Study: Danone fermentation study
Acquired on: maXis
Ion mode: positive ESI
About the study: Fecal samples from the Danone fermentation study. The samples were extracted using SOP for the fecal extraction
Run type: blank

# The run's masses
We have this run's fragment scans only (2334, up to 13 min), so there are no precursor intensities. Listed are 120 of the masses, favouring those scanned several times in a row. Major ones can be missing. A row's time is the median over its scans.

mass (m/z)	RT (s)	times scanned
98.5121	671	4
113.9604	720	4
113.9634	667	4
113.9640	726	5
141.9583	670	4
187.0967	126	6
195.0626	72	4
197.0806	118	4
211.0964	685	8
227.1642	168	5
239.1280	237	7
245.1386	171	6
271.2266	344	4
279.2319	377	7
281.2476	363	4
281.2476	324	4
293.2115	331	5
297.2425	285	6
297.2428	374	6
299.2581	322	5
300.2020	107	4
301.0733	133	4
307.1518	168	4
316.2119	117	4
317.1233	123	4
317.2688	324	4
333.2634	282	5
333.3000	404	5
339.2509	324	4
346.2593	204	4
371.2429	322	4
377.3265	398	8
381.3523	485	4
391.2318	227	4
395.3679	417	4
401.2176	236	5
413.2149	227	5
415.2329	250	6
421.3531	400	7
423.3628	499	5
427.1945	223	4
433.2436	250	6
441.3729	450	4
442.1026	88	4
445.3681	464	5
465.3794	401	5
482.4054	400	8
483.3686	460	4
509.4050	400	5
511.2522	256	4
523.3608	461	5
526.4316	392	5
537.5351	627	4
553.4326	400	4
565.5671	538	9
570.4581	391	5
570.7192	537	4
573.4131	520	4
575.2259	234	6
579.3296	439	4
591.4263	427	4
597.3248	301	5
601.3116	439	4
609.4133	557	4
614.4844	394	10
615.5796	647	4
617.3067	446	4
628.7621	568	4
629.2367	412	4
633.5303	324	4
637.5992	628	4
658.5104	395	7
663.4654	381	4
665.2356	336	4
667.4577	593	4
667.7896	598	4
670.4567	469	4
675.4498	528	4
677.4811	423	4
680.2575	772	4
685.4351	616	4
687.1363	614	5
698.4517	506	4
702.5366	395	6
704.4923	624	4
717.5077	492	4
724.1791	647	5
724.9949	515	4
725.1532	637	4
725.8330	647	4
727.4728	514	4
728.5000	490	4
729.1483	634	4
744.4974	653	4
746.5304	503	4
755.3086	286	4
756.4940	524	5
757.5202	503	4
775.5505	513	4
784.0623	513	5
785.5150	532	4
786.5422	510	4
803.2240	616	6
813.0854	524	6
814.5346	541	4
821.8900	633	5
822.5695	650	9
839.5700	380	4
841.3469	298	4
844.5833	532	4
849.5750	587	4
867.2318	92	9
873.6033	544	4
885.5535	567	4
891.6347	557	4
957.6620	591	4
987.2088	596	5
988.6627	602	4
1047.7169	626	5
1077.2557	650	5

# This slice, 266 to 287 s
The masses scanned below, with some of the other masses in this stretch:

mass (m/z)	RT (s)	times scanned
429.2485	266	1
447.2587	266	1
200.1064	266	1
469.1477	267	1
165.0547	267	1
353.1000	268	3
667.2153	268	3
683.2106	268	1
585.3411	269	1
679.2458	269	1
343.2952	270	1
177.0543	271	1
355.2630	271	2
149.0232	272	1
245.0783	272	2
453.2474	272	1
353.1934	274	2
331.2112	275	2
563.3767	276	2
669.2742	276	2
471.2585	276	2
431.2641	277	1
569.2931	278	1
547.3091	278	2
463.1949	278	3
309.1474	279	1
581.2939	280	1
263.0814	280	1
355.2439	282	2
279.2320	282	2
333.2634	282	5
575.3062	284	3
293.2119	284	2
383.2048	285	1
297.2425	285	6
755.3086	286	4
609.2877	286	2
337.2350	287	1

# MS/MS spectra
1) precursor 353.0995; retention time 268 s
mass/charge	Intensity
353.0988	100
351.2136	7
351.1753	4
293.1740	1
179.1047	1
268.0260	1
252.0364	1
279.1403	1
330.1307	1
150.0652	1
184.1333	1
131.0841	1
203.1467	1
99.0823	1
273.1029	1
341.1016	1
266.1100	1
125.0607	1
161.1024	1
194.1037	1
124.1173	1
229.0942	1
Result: Tentative composition C18H18NaO6+. This scan alone may not settle the call.

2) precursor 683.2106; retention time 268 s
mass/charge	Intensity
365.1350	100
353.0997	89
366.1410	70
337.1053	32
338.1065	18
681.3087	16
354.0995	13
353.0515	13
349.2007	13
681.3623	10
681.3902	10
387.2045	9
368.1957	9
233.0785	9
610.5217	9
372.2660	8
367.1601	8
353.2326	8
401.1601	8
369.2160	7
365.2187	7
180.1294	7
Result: Tentative composition C36H36NaO12+.
Annotated peaks: 401.1601 = C22H25O7+ | 366.1410 = C29H18+• | 365.1350 = C20H22NaO5+ | 353.0997 = C18H18NaO6+ | 353.0515 = C15H13O10+ | 337.1053 = C18H18NaO5+ | 233.0785 = C11H14NaO4+

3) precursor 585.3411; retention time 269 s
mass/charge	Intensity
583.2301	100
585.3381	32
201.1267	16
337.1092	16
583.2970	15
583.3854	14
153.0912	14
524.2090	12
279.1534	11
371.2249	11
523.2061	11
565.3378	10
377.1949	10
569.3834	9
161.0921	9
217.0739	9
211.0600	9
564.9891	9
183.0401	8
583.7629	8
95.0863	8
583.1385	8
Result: Precursor loses HF to 565.3378. Fragments with one fitting formula: 161.0921 C6H13N2O3+, 95.0863 C7H11+.

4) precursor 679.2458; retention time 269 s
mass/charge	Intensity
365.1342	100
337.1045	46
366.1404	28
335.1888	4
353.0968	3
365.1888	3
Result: Tentative composition C35H35N8O5S+. This scan alone may not settle the call.
Possible structures for C35H34N8O5S [M+H]+ (probability): [C-]#[N+]C(=Cc1cc2c(s1)-c1ccc(N(C)CCOC(=O)NCc3ccc(COc4nc(N)nc5nc[nH]c45)cc3)cc1C2(C)C)C(=O)OC (0.16) | COC(=O)C(C#N)=Cc1cc2c(s1)-c1ccc(N(C)CCOC(=O)NCc3ccc(COc4nc(N)nc5nc[nH]c45)cc3)cc1C2(C)C (0.09) | something else (0.75)

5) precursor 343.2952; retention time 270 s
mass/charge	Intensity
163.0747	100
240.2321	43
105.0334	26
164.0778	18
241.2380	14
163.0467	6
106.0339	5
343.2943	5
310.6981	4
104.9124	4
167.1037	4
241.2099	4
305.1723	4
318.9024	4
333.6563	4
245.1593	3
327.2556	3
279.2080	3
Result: Tentative composition C19H39N2O3+. This scan alone may not settle the call.
Annotated peaks: 343.2943 = C19H39N2O3+ (precursor) | 240.2321 = C15H30NO+ loss of C4H9NO2 | 163.0747 = C10H11O2+ | 105.0334 = C7H5O+

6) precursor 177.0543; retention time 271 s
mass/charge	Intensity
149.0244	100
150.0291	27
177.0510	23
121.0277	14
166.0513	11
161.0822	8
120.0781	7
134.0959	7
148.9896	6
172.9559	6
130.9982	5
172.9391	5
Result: Composition C10H9O3+; not identified further. This scan alone may not settle the call.
Possible structures for C10H10O4 [M+H-H2O]+ (probability): Monoethyl phthalate, CCOC(=O)c1ccccc1C(=O)O (0.32) | something else (0.68)
Annotated peaks: 149.0244 = C8H5O3+ loss of C2H4 | 121.0277 = C7H5O2+ loss of C3H4O

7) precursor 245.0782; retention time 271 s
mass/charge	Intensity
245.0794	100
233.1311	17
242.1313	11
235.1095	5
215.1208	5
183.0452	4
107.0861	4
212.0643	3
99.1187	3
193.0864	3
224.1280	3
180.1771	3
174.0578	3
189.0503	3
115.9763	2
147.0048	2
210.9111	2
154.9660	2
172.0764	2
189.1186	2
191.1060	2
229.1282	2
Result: Tentative composition C12H14NaO4+. This scan alone may not settle the call.

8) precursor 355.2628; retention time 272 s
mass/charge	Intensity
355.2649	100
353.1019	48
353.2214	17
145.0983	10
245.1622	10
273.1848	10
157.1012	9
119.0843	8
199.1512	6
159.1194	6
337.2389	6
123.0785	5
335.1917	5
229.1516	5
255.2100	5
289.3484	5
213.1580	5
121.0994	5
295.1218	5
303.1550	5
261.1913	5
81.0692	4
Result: Tentative composition C24H35O2+.

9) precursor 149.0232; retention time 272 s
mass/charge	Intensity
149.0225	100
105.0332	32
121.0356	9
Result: Composition C8H5O3+; not identified further. This scan alone may not settle the call.
Annotated peaks: 149.0225 = C8H5O3+ (precursor) | 105.0332 = C7H5O+ loss of CO2

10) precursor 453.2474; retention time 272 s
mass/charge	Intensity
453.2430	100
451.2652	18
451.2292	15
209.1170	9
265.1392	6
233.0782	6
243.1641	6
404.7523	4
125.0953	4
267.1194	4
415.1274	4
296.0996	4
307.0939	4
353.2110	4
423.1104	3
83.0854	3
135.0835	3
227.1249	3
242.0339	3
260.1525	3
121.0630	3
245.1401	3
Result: Fragments with one fitting formula: 83.0854 C6H11+.

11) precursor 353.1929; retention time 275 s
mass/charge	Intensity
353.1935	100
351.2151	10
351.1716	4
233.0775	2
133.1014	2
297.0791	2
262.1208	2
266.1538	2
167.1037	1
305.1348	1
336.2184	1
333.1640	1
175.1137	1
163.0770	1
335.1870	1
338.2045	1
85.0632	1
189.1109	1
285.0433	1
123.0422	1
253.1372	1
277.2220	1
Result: Tentative composition C17H30NaO6+. Another ion of the same compound would help confirm this.

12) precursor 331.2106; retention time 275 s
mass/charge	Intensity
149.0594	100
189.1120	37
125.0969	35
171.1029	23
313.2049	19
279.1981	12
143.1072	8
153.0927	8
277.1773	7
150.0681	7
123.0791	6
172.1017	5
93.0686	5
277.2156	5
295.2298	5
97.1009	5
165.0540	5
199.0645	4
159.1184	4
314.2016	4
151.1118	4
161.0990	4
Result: Tentative composition C17H31O6+. This scan alone may not settle the call.
Annotated peaks: 189.1120 = C9H17O4+ loss of C8H14O2 | 165.0540 = C9H9O3+ | 149.0594 = C9H9O2+ | 143.1072 = C8H15O2+ loss of C9H16O4 | 125.0969 = C8H13O+ | 97.1009 = C7H13+

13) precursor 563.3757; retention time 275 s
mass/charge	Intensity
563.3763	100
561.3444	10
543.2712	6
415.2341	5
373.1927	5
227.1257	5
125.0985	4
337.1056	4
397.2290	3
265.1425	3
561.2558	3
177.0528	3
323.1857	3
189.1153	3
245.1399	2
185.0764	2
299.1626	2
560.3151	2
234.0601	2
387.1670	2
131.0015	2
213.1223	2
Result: Composition C27H56NaO10+; not identified further. Another ion of the same compound would help confirm this.

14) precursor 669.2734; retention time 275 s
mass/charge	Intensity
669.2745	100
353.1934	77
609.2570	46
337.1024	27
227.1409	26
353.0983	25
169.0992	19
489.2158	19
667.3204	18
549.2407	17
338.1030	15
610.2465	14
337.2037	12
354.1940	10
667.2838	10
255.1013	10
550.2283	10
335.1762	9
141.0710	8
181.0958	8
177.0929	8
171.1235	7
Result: Tentative composition C30H46NaO15+. This scan alone may not settle the call.
Annotated peaks: 669.2745 = C30H46NaO15+ (precursor) | 609.2570 = C30H41O13+ | 550.2283 = C24H38O14+• | 489.2158 = C19H37O14+ loss of C11H9NaO | 353.1934 = C17H30NaO6+ | 255.1013 = C16H15O3+ | 227.1409 = C14H20NaO+ | 141.0710 = C11H9+

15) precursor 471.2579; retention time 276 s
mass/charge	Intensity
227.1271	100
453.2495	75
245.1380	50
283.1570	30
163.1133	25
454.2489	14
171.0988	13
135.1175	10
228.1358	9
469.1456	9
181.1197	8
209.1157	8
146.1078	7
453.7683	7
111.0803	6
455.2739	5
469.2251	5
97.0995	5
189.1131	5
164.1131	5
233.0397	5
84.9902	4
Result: Tentative composition C24H39O9+. This scan alone may not settle the call.
Annotated peaks: 453.2495 = C24H37O8+ loss of H2O | 245.1380 = C12H21O5+ | 227.1271 = C12H19O4+ | 189.1131 = C9H17O4+ | 135.1175 = C10H15+ | 111.0803 = C7H11O+

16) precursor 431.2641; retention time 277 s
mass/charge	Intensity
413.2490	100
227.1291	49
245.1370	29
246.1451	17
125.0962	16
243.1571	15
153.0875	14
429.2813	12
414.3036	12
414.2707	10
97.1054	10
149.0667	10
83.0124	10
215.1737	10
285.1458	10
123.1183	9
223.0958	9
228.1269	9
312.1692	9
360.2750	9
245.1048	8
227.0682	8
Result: Fragments with one fitting formula: 83.0124 C4H3O2+.

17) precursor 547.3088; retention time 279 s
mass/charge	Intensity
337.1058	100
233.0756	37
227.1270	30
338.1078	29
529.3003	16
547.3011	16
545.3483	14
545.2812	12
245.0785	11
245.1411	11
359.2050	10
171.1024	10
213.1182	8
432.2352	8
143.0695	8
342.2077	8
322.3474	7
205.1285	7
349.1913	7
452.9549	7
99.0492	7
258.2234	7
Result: Precursor loses H2O to 529.3003. Fragments with one fitting formula: 171.1024 C9H15O3+.

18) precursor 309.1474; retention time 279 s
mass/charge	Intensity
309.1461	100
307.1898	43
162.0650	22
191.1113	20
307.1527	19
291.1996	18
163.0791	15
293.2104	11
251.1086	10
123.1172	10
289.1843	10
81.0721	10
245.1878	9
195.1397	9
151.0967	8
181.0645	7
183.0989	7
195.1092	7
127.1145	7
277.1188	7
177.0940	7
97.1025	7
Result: Fragments with one fitting formula: 123.1172 C9H15+.

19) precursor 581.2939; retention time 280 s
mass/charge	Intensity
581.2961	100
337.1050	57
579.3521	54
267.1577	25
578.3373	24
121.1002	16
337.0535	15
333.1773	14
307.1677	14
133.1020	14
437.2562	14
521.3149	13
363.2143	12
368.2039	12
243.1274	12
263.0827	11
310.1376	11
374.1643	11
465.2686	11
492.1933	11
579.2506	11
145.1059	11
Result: Fragments with one fitting formula: 133.1020 C10H13+.

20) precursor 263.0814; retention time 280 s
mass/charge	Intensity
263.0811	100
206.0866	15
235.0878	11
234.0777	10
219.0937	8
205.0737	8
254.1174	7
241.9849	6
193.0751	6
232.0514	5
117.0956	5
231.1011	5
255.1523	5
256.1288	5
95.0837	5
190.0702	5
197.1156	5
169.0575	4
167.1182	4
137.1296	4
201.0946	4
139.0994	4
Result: Tentative composition C16H11N2O2+.

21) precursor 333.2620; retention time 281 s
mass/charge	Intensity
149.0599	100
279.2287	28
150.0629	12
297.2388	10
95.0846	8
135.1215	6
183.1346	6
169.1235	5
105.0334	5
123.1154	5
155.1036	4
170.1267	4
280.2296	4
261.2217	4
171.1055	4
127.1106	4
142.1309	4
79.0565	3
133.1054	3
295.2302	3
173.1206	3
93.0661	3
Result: Tentative composition C18H37O5+. This scan alone may not settle the call.

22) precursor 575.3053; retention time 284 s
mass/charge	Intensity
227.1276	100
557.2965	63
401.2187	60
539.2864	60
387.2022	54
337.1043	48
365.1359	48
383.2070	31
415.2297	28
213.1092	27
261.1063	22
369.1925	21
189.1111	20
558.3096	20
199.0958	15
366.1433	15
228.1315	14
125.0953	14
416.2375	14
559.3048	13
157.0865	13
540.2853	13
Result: Tentative composition C28H47O12+.
Annotated peaks: 557.2965 = C28H45O11+ loss of H2O | 539.2864 = C28H43O10+ loss of 2 H2O | 401.2187 = C20H33O8+ loss of C8H14O4 | 387.2022 = C19H31O8+ loss of C9H16O4 | 383.2070 = C20H31O7+ loss of C8H16O5 | 369.1925 = C19H29O7+ | 227.1276 = C12H19O4+ | 199.0958 = C10H15O4+ | 157.0865 = C8H13O3+ | 125.0953 = C8H13O+

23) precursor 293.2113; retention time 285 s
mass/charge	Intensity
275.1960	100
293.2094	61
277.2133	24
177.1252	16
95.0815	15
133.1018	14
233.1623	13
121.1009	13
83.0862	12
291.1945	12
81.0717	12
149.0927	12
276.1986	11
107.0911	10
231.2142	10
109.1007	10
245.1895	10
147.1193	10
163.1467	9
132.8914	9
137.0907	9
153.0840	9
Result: Fragments with one fitting formula: 133.1018 C10H13+, 121.1009 C9H13+, 109.1007 C8H13+, 83.0862 C6H11+.

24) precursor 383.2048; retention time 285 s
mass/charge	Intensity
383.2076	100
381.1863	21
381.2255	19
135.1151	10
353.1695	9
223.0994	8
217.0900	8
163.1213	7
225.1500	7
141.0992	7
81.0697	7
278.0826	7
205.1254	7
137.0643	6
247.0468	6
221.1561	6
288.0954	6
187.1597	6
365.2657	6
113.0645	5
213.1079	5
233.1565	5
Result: Fragments with one fitting formula: 81.0697 C6H9+.

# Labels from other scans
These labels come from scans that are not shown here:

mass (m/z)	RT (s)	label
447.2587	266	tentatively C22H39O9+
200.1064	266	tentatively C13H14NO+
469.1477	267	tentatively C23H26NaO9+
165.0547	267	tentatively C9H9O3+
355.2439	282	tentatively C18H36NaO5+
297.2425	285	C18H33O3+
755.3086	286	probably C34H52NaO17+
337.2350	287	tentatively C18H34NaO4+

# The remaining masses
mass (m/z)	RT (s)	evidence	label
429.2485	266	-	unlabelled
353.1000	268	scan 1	tentatively C18H18NaO6+
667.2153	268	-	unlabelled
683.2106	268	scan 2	tentatively C36H36NaO12+
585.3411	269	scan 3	unlabelled
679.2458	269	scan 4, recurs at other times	tentatively C35H35N8O5S+ (perhaps background, or a peak's tail)
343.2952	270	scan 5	tentatively C19H39N2O3+
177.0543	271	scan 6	probably C10H9O3+
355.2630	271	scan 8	tentatively C24H35O2+
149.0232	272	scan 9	probably C8H5O3+
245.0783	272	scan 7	tentatively C12H14NaO4+
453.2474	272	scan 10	unlabelled
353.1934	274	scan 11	tentatively C17H30NaO6+
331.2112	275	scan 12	tentatively C17H31O6+
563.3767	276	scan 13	probably C27H56NaO10+
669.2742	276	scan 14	tentatively C30H46NaO15+
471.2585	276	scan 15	tentatively C24H39O9+
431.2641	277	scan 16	unlabelled
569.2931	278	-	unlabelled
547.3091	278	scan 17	unlabelled
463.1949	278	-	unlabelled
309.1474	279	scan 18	unlabelled
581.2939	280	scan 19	unlabelled
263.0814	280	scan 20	tentatively C16H11N2O2+
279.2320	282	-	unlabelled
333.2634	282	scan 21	tentatively C18H37O5+
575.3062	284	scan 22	tentatively C28H47O12+
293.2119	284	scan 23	unlabelled
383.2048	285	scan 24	unlabelled
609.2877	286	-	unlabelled